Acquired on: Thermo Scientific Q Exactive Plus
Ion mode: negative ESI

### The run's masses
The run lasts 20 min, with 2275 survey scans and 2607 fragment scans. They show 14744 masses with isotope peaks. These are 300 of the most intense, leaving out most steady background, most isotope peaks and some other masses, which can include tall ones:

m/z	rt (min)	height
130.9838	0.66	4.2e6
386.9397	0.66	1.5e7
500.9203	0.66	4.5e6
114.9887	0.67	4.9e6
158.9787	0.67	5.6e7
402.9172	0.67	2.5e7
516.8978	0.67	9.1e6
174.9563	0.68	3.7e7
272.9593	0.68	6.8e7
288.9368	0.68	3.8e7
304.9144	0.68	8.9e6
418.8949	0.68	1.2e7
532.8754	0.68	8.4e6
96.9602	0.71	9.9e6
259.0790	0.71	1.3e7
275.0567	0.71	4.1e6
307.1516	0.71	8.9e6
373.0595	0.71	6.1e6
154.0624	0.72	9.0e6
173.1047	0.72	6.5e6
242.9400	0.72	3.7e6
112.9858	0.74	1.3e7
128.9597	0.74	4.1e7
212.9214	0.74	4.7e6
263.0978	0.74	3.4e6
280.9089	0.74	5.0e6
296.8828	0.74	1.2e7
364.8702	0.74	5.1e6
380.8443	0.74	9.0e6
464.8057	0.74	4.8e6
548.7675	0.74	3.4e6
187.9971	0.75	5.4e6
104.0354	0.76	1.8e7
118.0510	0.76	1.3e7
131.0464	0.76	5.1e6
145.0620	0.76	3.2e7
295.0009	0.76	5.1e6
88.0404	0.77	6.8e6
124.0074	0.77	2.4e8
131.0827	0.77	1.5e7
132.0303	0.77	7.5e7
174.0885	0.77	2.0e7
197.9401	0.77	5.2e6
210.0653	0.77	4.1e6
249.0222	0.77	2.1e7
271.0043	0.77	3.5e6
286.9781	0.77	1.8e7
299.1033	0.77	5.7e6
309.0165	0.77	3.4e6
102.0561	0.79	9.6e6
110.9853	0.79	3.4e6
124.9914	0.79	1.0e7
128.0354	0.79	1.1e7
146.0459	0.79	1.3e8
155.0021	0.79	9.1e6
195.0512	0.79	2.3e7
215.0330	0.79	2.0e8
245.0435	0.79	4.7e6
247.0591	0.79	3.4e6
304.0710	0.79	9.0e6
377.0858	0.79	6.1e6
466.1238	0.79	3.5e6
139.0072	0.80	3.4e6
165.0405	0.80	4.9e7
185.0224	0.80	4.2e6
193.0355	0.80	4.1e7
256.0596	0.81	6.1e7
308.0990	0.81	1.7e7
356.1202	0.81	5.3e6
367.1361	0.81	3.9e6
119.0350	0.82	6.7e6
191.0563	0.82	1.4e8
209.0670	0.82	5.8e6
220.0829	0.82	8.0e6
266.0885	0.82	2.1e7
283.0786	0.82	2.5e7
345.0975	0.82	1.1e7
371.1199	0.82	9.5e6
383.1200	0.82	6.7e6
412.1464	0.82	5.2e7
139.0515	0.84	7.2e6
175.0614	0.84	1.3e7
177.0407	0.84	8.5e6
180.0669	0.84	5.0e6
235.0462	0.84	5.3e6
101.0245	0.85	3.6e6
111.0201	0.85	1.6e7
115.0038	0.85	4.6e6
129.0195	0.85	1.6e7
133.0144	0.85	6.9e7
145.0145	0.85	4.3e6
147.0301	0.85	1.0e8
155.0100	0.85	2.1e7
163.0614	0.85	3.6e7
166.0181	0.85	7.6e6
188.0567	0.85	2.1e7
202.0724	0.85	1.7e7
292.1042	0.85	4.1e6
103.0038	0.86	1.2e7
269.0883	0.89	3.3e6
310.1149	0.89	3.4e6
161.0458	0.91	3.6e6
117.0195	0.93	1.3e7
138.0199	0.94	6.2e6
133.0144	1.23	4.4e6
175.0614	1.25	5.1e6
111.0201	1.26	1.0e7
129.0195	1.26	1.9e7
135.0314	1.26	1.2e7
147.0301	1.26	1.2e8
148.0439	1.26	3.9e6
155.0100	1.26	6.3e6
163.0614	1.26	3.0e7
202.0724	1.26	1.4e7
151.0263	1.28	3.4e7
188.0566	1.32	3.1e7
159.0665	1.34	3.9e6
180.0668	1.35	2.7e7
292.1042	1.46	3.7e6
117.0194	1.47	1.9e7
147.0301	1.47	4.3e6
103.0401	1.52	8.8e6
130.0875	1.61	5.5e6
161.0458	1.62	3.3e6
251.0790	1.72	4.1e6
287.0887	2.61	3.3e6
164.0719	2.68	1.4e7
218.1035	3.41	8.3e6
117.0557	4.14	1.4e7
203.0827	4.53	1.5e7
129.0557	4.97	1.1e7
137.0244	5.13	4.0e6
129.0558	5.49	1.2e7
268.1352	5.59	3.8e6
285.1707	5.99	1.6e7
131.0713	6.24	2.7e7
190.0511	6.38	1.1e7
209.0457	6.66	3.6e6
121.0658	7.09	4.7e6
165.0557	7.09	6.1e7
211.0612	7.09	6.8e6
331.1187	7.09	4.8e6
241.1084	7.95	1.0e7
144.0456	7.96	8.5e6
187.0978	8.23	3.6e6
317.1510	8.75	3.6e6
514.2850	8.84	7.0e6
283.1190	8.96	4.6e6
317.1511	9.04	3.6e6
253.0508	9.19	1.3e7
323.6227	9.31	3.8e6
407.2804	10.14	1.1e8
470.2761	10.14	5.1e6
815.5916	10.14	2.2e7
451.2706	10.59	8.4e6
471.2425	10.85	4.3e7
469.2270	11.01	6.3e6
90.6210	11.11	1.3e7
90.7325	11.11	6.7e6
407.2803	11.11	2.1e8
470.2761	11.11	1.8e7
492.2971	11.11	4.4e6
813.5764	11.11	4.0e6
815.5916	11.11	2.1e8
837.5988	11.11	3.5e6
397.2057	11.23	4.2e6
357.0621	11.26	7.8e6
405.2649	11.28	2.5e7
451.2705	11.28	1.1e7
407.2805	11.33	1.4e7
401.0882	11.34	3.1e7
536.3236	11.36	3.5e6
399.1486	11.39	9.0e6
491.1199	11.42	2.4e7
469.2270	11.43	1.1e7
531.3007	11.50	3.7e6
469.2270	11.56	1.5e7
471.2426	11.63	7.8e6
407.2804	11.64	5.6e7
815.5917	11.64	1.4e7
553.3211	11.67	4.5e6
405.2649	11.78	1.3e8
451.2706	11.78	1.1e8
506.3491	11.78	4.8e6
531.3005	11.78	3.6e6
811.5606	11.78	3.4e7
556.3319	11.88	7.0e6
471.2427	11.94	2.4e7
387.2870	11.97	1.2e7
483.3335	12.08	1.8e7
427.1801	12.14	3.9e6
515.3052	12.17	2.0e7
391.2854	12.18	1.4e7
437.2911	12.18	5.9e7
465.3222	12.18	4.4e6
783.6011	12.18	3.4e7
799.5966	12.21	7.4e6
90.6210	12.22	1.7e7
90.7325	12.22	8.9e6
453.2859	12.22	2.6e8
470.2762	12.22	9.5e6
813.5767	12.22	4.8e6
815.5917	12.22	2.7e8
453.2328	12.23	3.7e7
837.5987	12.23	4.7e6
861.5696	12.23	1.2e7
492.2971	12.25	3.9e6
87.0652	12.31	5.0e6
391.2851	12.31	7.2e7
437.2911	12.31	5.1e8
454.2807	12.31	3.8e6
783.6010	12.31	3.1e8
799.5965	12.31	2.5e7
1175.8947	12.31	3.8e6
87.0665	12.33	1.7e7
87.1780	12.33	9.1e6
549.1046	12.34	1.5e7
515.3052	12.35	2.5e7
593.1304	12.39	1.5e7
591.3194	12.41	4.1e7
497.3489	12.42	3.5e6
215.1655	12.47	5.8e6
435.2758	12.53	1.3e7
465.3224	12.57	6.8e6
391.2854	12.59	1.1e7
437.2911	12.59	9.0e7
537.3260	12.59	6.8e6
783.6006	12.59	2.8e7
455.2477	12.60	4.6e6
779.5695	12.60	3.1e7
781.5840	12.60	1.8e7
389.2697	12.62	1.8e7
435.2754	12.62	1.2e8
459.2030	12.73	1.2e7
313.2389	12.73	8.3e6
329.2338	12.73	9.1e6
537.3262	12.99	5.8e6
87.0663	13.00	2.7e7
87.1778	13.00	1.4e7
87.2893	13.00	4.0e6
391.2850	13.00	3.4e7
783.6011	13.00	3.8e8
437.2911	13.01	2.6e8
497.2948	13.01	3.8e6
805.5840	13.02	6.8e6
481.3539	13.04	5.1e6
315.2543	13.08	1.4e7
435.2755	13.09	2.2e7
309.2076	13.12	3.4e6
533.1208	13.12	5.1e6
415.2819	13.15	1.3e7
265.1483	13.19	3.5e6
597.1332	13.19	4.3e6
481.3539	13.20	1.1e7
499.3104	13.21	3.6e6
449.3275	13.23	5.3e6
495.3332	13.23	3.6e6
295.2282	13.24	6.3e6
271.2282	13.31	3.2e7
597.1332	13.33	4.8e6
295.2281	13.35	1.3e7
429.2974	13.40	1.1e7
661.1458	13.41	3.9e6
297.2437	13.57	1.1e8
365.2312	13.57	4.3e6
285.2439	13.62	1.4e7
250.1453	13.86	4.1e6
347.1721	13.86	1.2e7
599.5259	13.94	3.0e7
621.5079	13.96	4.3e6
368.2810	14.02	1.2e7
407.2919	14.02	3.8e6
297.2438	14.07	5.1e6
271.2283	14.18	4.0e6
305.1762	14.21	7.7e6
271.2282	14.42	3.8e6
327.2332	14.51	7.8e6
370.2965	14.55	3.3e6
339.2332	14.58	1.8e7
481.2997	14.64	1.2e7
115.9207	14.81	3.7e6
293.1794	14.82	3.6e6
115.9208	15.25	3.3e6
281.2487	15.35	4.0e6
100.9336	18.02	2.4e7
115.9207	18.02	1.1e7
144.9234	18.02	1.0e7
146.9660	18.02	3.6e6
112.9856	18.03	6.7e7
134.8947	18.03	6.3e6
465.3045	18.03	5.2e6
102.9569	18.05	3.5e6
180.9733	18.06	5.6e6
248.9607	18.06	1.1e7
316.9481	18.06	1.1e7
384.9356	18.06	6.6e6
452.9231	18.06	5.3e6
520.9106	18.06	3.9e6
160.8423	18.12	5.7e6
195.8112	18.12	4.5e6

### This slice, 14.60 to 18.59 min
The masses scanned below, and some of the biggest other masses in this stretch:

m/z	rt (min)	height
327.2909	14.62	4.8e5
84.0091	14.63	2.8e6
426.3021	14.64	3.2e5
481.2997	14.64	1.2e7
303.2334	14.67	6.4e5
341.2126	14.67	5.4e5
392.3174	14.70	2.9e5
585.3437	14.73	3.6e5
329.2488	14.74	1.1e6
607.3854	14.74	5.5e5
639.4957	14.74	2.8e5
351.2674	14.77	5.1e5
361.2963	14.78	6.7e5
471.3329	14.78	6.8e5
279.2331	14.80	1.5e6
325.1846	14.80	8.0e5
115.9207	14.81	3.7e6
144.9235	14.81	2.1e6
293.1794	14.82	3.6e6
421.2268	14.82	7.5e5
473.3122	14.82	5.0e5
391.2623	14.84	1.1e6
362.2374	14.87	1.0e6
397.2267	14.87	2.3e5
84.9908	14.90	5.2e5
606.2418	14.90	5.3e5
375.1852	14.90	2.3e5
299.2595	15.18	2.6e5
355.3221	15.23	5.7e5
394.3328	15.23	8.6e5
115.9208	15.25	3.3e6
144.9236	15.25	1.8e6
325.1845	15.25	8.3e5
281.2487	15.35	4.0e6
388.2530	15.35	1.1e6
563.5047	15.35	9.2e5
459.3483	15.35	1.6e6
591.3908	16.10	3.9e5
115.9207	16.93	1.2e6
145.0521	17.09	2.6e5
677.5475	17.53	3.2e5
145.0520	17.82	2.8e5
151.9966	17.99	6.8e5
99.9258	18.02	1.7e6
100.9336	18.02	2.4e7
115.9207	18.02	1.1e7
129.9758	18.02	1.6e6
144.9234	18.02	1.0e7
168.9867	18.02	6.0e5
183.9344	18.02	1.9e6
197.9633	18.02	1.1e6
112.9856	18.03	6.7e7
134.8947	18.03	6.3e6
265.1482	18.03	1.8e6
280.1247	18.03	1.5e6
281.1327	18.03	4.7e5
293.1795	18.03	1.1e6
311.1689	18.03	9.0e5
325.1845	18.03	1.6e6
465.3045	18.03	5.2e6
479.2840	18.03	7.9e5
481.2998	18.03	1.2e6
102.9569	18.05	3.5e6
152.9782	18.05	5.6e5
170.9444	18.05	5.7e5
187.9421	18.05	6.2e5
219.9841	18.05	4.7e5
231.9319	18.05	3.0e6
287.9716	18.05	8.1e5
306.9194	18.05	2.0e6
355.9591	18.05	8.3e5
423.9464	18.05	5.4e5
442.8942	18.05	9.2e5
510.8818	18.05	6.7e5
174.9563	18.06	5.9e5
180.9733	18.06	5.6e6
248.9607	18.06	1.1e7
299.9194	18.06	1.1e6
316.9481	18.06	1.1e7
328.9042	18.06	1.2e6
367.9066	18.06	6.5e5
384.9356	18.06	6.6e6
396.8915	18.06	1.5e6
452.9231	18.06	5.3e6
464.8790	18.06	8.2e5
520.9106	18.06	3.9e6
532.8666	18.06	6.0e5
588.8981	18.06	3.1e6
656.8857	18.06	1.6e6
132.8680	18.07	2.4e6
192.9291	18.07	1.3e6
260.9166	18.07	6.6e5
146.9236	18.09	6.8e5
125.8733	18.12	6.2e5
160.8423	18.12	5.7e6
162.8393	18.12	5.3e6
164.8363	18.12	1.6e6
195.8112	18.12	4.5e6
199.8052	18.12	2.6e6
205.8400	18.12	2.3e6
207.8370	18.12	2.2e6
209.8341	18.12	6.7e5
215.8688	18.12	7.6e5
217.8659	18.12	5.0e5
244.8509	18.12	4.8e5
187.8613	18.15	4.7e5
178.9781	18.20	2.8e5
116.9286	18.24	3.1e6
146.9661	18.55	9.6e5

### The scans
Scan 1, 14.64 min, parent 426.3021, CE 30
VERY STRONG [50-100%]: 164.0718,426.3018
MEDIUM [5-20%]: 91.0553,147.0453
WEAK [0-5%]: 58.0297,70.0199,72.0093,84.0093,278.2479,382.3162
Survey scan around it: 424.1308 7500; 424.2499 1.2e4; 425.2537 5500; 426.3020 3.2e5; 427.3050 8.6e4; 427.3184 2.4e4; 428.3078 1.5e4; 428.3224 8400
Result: A weak lead: FA 18:2 amide of phenylalanine, C27H41NO3, [M-H]-.
Peak formulas, by exact mass: 91.0553 C7H7-; 147.0453 C9H7O2-; 164.0718 C9H10NO2-; 426.3018 C27H40NO3- precursor

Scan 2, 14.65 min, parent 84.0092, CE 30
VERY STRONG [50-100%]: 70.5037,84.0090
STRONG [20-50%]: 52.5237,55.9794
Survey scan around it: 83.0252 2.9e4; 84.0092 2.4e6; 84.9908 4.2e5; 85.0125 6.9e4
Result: Ion formula probably C3H2NO2-. Possibly formed in the source. Some main peaks are unassigned, so the spectrum may be mixed.

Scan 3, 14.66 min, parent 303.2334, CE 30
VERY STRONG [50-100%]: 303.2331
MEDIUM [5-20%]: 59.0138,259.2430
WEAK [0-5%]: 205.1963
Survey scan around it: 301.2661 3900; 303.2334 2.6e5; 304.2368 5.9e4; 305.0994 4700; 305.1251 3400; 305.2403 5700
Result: Likely formula C20H32O2 ([M-H]-, ion C20H31O2-). Class: Fatty Acyls.
Peak formulas, by exact mass: 59.0138 C2H3O2-; 205.1963 C15H25- (loss of C5H6O2); 259.2430 C19H31- (loss of CO2); 303.2331 C20H31O2- precursor

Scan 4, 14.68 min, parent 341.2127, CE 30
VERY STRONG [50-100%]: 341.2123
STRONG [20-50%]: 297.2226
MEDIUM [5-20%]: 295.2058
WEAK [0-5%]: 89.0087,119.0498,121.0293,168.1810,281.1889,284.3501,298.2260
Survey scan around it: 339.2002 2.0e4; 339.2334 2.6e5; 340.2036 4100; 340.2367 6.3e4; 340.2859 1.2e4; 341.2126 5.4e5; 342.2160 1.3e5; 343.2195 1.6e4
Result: Ion formula C22H29O3-; adduct and structure open.
Peak formulas, by exact mass: 119.0498 C8H7O-; 121.0293 C7H5O2-; 295.2058 C21H27O- (loss of CH2O2); 297.2226 C21H29O- (loss of CO2); 341.2123 C22H29O3- precursor

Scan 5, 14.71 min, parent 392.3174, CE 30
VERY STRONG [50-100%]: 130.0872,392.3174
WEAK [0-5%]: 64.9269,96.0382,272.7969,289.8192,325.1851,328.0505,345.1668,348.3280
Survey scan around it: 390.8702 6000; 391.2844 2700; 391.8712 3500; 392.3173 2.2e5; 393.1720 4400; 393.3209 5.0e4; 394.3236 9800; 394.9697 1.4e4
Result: Probably FA 18:2 amide of leucine, C24H43NO3, as [M-H]-.
Peak formulas, by exact mass: 130.0872 C6H12NO2-; 392.3174 C24H42NO3- precursor

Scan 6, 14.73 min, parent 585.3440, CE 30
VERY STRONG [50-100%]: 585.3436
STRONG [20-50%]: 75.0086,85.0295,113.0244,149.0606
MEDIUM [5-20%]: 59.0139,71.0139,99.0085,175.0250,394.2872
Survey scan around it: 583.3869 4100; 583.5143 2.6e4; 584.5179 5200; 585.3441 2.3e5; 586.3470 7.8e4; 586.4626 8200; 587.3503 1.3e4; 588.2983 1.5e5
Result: Likely formula C34H50O8 ([M-H]-, ion C34H49O8-).
Peak formulas, by exact mass: 59.0139 C2H3O2-; 71.0139 C3H3O2-; 75.0086 C2H3O3-; 85.0295 C4H5O2-; 99.0085 C4H3O3-; 113.0244 C5H5O3-; 149.0606 C9H9O2-; 175.0250 C6H7O6-; 394.2872 C27H38O2-•; 585.3436 C34H49O8- precursor

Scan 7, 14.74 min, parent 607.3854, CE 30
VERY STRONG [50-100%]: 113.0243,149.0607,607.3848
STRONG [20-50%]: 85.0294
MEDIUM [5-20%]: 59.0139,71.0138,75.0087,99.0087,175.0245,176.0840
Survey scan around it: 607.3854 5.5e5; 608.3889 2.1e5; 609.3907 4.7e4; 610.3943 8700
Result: Likely formula C34H56O9 ([M-H]-, ion C34H55O9-).
Peak formulas, by exact mass: 59.0139 C2H3O2-; 71.0138 C3H3O2-; 75.0087 C2H3O3-; 85.0294 C4H5O2-; 99.0087 C4H3O3-; 113.0243 C5H5O3-; 149.0607 C9H9O2-; 175.0245 C6H7O6-; 176.0840 C11H12O2-•; 607.3848 C34H55O9- precursor

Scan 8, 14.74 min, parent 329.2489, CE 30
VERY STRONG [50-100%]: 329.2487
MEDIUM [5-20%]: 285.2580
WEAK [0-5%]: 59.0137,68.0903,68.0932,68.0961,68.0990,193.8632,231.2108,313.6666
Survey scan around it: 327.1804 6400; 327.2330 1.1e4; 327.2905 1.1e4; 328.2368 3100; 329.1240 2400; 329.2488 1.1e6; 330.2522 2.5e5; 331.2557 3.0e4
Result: A weak lead: FA 22:5, C22H34O2, [M-H]-. A better scan would help confirm this.
Peak formulas, by exact mass: 59.0137 C2H3O2-; 231.2108 C17H27- (loss of C5H6O2); 285.2580 C21H33- (loss of CO2); 329.2487 C22H33O2- precursor

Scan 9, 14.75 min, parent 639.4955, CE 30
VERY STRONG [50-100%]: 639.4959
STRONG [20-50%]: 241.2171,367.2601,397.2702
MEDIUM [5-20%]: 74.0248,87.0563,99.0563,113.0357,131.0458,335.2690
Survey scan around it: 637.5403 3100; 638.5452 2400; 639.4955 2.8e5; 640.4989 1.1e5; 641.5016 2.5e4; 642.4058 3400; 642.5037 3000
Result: Ion formula C36H67N2O7-; adduct and structure open. Class: Carboxylic acids and derivatives.
Peak formulas, by exact mass: 74.0248 C2H4NO2-; 87.0563 C3H7N2O-; 99.0563 C4H7N2O-; 113.0357 C4H5N2O2-; 131.0458 C4H7N2O3-; 241.2171 C15H29O2-; 367.2601 C20H35N2O4-; 397.2702 C21H37N2O5-; 639.4959 C36H67N2O7- precursor

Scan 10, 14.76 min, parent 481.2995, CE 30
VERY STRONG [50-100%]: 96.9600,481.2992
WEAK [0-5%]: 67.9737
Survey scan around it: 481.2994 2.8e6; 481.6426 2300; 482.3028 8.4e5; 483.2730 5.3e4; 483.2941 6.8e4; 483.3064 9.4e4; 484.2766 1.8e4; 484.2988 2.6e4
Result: Likely formula C27H46O5S ([M-H]-, ion C27H45O5S-). Class: Steroids and steroid derivatives. A better scan would help confirm this.
Peak formulas, by exact mass: 96.9600 HO4S-; 481.2992 C27H45O5S- precursor
Possible structures for C27H46O5S [M-H]- (probability): larsucosterol, CC(CCCC(C)(C)O)C1CCC2C3CC=C4CC(OS(=O)(=O)O)CCC4(C)C3CCC12C: 0.39; hydroxycholesterol 24-sulfate, CC(C)C(CCC(C)C1CCC2C3CC=C4CC(O)CCC4(C)C3CCC12C)OS(=O)(=O)O: 0.07; hydroxycholesterol 3-sulfate, CC(C)C(O)CCC(C)C1CCC2C3CC=C4CC(OS(=O)(=O)O)CCC4(C)C3CCC12C: 0.06; 26-hydroxycholesterol 3-sulfate, CC(CO)CCCC(C)C1CCC2C3CC=C4CC(OS(=O)(=O)O)CCC4(C)C3CCC12C: 0.03; CC(C)CCCC(C)C1CCC2C3CC4OC45CC(OS(=O)(=O)O)CCC5(C)C3CCC12C: 0.03; something else: 0.42

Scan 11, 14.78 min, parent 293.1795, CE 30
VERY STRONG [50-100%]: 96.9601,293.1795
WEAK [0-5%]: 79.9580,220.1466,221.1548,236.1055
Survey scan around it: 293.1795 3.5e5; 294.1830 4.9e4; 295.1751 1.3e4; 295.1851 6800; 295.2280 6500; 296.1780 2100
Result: Likely formula C14H30O4S ([M-H]-, ion C14H29O4S-). Class: Organic sulfuric acids and derivatives.
Peak formulas, by exact mass: 96.9601 HO4S- (loss of C14H28); 221.1548 C14H21O2-; 293.1795 C14H29O4S- precursor

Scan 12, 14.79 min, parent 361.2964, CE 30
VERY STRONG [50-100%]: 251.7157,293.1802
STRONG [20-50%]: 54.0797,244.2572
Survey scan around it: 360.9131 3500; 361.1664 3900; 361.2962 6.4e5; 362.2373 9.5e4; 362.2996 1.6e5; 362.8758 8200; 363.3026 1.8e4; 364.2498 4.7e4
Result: Ion formula probably C20H41O5-. Some main peaks are unassigned, so the spectrum may be mixed.

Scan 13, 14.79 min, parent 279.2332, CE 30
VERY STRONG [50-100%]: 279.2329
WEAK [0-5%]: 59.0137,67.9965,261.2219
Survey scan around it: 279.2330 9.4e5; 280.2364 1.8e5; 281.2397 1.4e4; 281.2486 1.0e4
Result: Ion formula C18H31O2-; adduct and structure open.

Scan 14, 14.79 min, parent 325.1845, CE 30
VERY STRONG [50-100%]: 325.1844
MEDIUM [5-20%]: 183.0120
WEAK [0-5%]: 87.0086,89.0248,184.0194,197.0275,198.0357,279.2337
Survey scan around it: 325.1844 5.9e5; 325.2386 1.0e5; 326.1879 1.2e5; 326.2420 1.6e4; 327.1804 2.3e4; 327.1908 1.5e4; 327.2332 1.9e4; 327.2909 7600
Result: Tentatively 4-dodecan-6-ylbenzenesulfonic acid, CCCCCCC(CCCCC)c1ccc(S(=O)(=O)O)cc1 or a related isomer (C18H30O3S, [M-H]-). Class: Benzene and substituted derivatives.
Peak formulas, by exact mass: 87.0086 C3H3O3-; 89.0248 C3H5O3-; 183.0120 C8H7O3S- (loss of C10H22); 184.0194 C8H8O3S-•; 197.0275 C9H9O3S- (loss of C9H20); 198.0357 C9H10O3S-•; 325.1844 C18H29O3S- precursor

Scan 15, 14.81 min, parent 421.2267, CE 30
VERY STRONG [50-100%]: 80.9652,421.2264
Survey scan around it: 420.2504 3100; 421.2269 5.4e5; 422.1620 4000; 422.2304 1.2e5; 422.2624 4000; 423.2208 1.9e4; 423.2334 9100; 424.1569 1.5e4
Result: Likely formula C20H38O7S ([M-H]-, ion C20H37O7S-). Class: Fatty Acyls. A better scan would help confirm this.
Peak formulas, by exact mass: 80.9652 HO3S-; 421.2264 C20H37O7S- precursor
Possible structures for C20H38O7S [M-H]- (probability): Docusate, CCCCC(CC)COC(=O)CC(C(=O)OCC(CC)CCCC)S(=O)(=O)O: 0.27; 1,4-dioctoxy-1,4-dioxobutane-2-sulfonic acid, CCCCCCCCOC(=O)CC(C(=O)OCCCCCCCC)S(=O)(=O)O: 0.08; something else: 0.65

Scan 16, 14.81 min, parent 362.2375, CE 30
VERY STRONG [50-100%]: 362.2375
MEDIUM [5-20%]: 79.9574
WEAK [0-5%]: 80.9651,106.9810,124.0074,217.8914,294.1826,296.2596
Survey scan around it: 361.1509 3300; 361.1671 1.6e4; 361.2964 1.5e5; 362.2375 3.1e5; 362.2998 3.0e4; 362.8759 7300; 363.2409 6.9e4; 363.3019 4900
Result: [M-H]- of C18H37NO4S; probably Tau-C16:0, CCCCCCCCCCCCCCCC(=O)NCCS(=O)(=O)O or a near isomer. Class: Fatty Acyls.
Peak formulas, by exact mass: 80.9651 HO3S-; 106.9810 C2H3O3S-; 124.0074 C2H6NO3S-; 296.2596 C18H34NO2- (loss of H2O2S); 362.2375 C18H36NO4S- precursor

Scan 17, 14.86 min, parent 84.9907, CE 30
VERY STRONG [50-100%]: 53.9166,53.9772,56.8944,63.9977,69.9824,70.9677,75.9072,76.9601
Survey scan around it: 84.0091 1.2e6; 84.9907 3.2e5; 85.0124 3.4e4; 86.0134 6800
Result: Likely inorganic or metal-containing ion.

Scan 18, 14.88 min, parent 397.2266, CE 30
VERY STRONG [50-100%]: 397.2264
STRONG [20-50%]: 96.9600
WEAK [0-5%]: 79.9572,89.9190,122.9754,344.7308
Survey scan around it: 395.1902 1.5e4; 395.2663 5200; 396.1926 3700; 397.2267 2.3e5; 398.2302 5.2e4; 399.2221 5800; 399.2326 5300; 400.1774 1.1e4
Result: Tentatively 2-[2-(2-dodecoxyethoxy)ethoxy]ethyl hydrogen sulfate, CCCCCCCCCCCCOCCOCCOCCOS(=O)(=O)O or a related isomer (C18H38O7S, [M-H]-). Class: Organic sulfuric acids and derivatives.
Peak formulas, by exact mass: 96.9600 HO4S-; 122.9754 C2H3O4S-; 397.2264 C18H37O7S- precursor

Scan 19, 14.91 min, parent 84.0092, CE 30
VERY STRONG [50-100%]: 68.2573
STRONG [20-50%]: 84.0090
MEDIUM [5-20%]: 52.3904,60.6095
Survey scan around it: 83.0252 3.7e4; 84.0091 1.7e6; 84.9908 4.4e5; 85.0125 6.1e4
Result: Ion formula probably C3H2NO2-. Possibly formed in the source. Some main peaks are unassigned, so the spectrum may be mixed.

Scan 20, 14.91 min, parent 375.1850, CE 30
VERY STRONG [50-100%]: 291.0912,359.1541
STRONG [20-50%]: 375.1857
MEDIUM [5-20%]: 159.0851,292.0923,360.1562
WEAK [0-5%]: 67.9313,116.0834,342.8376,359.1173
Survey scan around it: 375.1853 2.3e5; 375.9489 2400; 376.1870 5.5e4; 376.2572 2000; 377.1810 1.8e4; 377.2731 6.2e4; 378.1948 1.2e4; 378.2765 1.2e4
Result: Candidate ion formulas, none certain: C18H31O6S-, score 0.38. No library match.

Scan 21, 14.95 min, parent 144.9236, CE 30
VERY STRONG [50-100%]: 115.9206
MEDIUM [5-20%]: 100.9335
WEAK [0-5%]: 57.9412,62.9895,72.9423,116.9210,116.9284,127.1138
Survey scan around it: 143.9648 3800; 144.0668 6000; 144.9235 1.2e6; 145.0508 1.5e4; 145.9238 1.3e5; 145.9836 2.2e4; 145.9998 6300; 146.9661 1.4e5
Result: Likely inorganic or metal-containing ion. A better scan would help confirm this.

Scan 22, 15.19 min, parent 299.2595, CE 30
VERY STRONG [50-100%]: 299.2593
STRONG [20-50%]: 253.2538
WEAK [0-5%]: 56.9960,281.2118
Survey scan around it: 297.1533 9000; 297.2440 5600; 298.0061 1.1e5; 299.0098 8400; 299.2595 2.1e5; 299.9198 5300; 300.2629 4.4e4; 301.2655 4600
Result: Ion formula C18H35O3-; adduct and structure open. Class: Fatty Acyls.
Peak formulas, by exact mass: 253.2538 C17H33O- (loss of CH2O2); 299.2593 C18H35O3- precursor

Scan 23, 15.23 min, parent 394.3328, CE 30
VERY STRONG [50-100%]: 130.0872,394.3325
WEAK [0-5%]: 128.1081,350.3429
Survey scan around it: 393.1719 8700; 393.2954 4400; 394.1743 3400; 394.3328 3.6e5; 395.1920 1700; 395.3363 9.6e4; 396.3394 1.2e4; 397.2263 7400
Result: Likely formula C24H45NO3 ([M-H]-, ion C24H44NO3-). Class: Carboxylic acids and derivatives.
Peak formulas, by exact mass: 130.0872 C6H12NO2-; 350.3429 C23H44NO- (loss of CO2); 394.3325 C24H44NO3- precursor

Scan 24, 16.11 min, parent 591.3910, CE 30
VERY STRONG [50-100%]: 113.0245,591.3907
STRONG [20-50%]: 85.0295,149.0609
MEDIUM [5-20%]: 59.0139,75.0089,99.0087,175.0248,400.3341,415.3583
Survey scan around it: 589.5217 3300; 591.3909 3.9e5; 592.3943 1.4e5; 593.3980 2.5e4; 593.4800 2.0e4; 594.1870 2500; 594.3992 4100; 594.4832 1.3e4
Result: Likely formula C34H56O8 ([M-H]-, ion C34H55O8-). Class: Prenol lipids.
Peak formulas, by exact mass: 59.0139 C2H3O2-; 75.0089 C2H3O3-; 85.0295 C4H5O2-; 99.0087 C4H3O3-; 113.0245 C5H5O3-; 149.0609 C9H9O2-; 175.0248 C6H7O6-; 400.3341 C27H44O2-•; 415.3583 C28H47O2- (loss of C6H8O6); 591.3907 C34H55O8- precursor
Possible structures for C34H56O8 [M-H]- (probability): Cc1c(OC2OC(C(=O)O)C(O)C(O)C2O)cc2c(c1C)OC(C)(CCCC(C)CCCC(C)CCCC(C)C)CC2 (in silico): 0.15; something else: 0.85

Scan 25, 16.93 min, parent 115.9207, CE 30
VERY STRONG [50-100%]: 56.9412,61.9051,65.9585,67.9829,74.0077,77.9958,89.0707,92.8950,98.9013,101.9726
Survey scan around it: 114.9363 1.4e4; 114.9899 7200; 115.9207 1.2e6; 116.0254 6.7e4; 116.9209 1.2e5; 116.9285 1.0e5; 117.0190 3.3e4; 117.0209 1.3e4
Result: Likely inorganic or metal-containing ion.

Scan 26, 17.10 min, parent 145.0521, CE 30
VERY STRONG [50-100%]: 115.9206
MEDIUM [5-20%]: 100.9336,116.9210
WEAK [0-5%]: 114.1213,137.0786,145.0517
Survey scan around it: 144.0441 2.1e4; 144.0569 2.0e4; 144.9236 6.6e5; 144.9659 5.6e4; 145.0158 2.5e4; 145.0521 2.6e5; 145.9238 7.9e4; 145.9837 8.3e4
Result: Likely inorganic or metal-containing ion. The spectrum may be mixed.

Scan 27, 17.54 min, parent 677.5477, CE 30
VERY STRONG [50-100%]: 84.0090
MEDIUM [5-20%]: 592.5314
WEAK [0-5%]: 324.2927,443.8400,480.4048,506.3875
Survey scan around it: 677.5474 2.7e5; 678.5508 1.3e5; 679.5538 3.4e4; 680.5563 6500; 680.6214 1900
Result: Candidate ion formulas, none certain: C40H73N2O6-, score 0.81. Under C40H73N2O6-: assigned ions: 592.5314 C37H70NO4-, 84.0090 C3H2NO2-. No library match.

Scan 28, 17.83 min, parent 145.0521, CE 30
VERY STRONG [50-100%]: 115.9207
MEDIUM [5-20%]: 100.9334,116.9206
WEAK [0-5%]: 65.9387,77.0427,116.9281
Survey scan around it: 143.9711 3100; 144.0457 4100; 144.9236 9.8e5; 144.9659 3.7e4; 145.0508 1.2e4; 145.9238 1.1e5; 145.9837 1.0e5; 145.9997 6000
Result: Likely inorganic or metal-containing ion. The spectrum may be mixed.

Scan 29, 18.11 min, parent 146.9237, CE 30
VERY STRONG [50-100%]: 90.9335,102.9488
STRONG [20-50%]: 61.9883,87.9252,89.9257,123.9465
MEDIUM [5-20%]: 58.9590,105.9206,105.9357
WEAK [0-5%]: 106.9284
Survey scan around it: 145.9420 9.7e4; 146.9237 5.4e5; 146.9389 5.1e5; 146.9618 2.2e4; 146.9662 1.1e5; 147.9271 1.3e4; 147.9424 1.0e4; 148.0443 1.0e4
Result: Likely inorganic or metal-containing ion. The spectrum may be mixed.

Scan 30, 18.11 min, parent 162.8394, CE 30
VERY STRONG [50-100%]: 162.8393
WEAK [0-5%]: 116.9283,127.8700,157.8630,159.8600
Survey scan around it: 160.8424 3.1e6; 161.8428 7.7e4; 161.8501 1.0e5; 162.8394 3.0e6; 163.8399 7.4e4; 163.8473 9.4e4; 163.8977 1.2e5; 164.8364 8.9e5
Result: Likely inorganic or metal-containing ion.

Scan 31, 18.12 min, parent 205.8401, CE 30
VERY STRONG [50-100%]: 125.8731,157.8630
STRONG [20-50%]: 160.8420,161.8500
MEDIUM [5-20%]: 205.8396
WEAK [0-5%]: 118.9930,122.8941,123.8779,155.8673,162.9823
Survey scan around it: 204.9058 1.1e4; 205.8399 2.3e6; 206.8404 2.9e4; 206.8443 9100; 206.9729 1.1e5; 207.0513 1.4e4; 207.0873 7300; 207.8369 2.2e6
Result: Likely inorganic or metal-containing ion.

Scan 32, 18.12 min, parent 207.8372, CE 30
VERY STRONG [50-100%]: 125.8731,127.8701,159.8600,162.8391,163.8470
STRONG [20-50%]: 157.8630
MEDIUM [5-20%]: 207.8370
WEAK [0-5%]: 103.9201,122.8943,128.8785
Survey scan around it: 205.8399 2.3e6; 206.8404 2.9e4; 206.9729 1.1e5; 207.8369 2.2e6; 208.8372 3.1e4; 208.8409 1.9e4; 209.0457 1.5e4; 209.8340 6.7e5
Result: Likely inorganic or metal-containing ion.

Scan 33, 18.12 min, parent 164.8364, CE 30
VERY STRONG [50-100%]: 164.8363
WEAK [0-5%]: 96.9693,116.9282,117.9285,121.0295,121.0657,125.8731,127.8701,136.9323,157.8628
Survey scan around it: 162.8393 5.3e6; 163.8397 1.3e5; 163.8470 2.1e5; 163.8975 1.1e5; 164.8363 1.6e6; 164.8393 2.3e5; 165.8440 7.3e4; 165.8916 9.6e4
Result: Likely inorganic or metal-containing ion.

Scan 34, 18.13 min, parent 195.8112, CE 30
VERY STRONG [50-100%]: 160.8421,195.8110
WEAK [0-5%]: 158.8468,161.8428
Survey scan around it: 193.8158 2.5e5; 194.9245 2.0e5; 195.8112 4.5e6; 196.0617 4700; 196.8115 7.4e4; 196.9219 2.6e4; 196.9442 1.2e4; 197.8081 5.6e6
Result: Likely inorganic or metal-containing ion.

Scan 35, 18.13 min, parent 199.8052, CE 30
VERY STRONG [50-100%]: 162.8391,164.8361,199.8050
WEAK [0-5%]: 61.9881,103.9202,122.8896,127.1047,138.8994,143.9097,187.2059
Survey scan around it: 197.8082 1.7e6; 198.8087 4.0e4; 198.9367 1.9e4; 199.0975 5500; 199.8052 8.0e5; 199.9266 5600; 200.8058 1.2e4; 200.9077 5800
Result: Likely inorganic or metal-containing ion. A better scan would help confirm this.

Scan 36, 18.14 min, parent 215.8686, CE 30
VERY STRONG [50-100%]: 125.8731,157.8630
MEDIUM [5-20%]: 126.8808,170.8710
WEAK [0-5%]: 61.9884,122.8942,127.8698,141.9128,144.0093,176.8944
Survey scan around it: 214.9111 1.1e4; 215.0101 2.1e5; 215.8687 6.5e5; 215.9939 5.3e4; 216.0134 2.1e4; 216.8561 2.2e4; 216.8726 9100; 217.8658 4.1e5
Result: Likely inorganic or metal-containing ion.

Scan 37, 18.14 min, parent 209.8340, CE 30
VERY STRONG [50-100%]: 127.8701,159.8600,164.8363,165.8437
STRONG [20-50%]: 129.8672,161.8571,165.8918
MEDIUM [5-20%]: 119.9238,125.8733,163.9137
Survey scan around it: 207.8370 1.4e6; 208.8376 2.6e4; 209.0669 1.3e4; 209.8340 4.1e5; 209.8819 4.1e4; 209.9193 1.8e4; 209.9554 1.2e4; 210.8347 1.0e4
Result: Likely inorganic or metal-containing ion.

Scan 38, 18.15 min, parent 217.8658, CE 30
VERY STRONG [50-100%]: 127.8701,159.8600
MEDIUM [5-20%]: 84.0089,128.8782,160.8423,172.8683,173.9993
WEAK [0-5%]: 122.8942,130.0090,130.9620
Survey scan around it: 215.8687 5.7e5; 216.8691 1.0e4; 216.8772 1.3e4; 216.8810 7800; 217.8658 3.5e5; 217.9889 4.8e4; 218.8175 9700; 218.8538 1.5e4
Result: Likely inorganic or metal-containing ion.

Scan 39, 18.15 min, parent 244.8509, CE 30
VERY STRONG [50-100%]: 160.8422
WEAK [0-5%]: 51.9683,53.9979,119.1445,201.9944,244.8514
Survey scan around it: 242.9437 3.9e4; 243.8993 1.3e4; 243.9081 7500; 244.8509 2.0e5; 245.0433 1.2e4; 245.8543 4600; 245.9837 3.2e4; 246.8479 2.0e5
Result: Likely inorganic or metal-containing ion.

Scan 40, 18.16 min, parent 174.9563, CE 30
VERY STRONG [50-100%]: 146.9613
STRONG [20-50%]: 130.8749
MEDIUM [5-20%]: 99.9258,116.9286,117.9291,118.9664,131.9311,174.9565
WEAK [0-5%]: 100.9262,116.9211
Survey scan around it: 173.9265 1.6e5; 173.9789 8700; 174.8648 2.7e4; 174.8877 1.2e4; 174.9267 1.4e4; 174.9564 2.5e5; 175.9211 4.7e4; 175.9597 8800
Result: Likely inorganic or metal-containing ion.

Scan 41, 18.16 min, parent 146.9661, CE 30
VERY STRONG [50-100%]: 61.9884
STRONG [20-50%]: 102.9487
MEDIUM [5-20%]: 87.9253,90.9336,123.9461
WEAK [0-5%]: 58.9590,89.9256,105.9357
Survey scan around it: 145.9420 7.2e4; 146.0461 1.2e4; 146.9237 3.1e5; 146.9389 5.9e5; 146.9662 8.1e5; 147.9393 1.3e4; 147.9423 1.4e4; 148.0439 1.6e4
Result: Likely inorganic or metal-containing ion. The spectrum may be mixed.

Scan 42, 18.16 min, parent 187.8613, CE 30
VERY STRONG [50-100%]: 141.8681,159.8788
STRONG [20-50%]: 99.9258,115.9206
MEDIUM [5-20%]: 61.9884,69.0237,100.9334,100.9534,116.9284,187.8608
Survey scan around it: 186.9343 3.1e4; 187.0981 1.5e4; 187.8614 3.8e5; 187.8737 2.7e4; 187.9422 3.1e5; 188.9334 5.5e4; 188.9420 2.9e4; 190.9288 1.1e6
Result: Likely inorganic or metal-containing ion.

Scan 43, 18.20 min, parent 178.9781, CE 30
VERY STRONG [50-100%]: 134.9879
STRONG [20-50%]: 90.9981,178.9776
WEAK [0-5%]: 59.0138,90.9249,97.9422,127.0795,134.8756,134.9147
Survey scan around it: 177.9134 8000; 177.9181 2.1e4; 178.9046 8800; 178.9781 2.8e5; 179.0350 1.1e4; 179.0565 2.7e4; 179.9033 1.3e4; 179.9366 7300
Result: Likely inorganic or metal-containing ion. A better scan would help confirm this.

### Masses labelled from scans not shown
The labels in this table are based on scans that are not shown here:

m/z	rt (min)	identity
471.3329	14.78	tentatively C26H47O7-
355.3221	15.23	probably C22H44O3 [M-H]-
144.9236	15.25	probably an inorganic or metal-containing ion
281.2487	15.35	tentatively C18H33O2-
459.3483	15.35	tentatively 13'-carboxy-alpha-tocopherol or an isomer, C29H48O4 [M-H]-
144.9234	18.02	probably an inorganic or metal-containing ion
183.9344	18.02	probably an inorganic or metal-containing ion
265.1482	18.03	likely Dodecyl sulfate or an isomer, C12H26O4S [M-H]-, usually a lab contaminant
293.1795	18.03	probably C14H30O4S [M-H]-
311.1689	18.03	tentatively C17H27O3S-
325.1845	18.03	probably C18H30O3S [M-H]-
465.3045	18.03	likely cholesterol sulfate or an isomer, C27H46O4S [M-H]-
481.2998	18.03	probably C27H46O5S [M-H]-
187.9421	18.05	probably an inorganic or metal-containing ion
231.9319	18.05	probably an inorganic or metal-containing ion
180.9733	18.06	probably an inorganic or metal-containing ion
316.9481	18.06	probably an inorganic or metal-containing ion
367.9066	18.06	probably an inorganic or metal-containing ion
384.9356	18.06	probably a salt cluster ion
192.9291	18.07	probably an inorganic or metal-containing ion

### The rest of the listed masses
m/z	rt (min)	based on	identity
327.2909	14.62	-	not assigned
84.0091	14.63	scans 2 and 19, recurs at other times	tentatively C3H2NO2- (the spectrum may be mixed) (perhaps background, or a peak's tail)
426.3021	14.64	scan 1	tentatively FA 18:2 amide of phenylalanine, C27H41NO3 [M-H]-
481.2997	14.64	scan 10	probably C27H46O5S [M-H]-
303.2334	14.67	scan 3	probably C20H32O2 [M-H]-
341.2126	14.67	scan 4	C22H29O3-
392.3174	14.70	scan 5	likely FA 18:2 amide of leucine, C24H43NO3 [M-H]-
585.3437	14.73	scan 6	probably C34H50O8 [M-H]-
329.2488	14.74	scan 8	tentatively FA 22:5, C22H34O2 [M-H]-
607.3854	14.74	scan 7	probably C34H56O9 [M-H]-
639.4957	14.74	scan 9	C36H67N2O7-
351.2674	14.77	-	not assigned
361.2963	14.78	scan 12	tentatively C20H41O5- (the spectrum may be mixed)
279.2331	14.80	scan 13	probably C18H31O2-
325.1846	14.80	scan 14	tentatively 4-dodecan-6-ylbenzenesulfonic acid or an isomer, C18H30O3S [M-H]-, usually a lab contaminant
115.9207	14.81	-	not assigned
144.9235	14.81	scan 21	probably an inorganic or metal-containing ion
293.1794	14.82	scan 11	probably C14H30O4S [M-H]-
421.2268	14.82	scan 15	probably C20H38O7S [M-H]-
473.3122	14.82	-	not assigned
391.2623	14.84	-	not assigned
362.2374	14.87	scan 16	likely Tau-C16:0 or an isomer, C18H37NO4S [M-H]-
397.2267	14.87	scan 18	tentatively 2-[2-(2-dodecoxyethoxy)ethoxy]ethyl hydrogen sulfate or an isomer, C18H38O7S [M-H]-, usually a lab contaminant
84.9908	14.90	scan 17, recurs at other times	probably an inorganic or metal-containing ion (perhaps background, or a peak's tail)
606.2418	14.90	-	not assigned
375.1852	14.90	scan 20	not assigned
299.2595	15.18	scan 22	C18H35O3-
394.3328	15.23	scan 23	probably C24H45NO3 [M-H]-
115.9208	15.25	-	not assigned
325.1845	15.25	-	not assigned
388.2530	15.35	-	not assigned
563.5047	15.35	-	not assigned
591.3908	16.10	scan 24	probably C34H56O8 [M-H]-
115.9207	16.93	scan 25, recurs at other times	probably an inorganic or metal-containing ion (perhaps background, or a peak's tail)
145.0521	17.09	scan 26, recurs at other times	probably an inorganic or metal-containing ion (perhaps background, or a peak's tail)
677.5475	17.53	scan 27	not assigned
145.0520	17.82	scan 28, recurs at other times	probably an inorganic or metal-containing ion (perhaps background, or a peak's tail)
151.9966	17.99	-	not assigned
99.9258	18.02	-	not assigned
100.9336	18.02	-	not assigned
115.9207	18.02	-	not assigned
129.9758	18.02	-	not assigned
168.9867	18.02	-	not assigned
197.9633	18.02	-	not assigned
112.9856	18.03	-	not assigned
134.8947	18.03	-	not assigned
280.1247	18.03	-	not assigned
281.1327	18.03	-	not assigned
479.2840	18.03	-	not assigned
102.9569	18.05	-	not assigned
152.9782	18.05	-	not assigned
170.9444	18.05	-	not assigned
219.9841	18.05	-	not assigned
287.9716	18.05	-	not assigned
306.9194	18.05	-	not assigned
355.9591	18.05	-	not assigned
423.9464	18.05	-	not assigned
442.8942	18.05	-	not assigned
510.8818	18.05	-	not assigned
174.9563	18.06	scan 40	probably an inorganic or metal-containing ion
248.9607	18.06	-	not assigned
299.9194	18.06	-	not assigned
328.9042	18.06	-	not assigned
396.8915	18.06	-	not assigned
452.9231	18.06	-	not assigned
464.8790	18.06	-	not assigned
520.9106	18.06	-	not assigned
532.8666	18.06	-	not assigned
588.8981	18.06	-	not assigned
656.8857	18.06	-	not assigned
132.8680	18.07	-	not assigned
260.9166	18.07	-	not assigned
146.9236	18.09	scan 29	probably an inorganic or metal-containing ion
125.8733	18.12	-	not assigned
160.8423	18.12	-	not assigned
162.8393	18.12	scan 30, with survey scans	probably an isotope peak of 160.8423
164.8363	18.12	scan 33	probably an inorganic or metal-containing ion
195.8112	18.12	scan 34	probably an inorganic or metal-containing ion
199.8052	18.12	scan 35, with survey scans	probably an isotope peak of 197.8082
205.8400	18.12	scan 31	probably an inorganic or metal-containing ion
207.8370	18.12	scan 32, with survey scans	probably an isotope peak of 205.8400
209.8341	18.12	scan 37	probably an inorganic or metal-containing ion
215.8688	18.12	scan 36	probably an inorganic or metal-containing ion
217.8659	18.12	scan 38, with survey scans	probably an isotope peak of 215.8688
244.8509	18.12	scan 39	probably an inorganic or metal-containing ion
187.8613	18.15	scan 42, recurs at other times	probably an inorganic or metal-containing ion (perhaps background, or a peak's tail)
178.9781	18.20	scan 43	probably an inorganic or metal-containing ion
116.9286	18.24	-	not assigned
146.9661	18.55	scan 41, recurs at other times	probably an inorganic or metal-containing ion (perhaps background, or a peak's tail)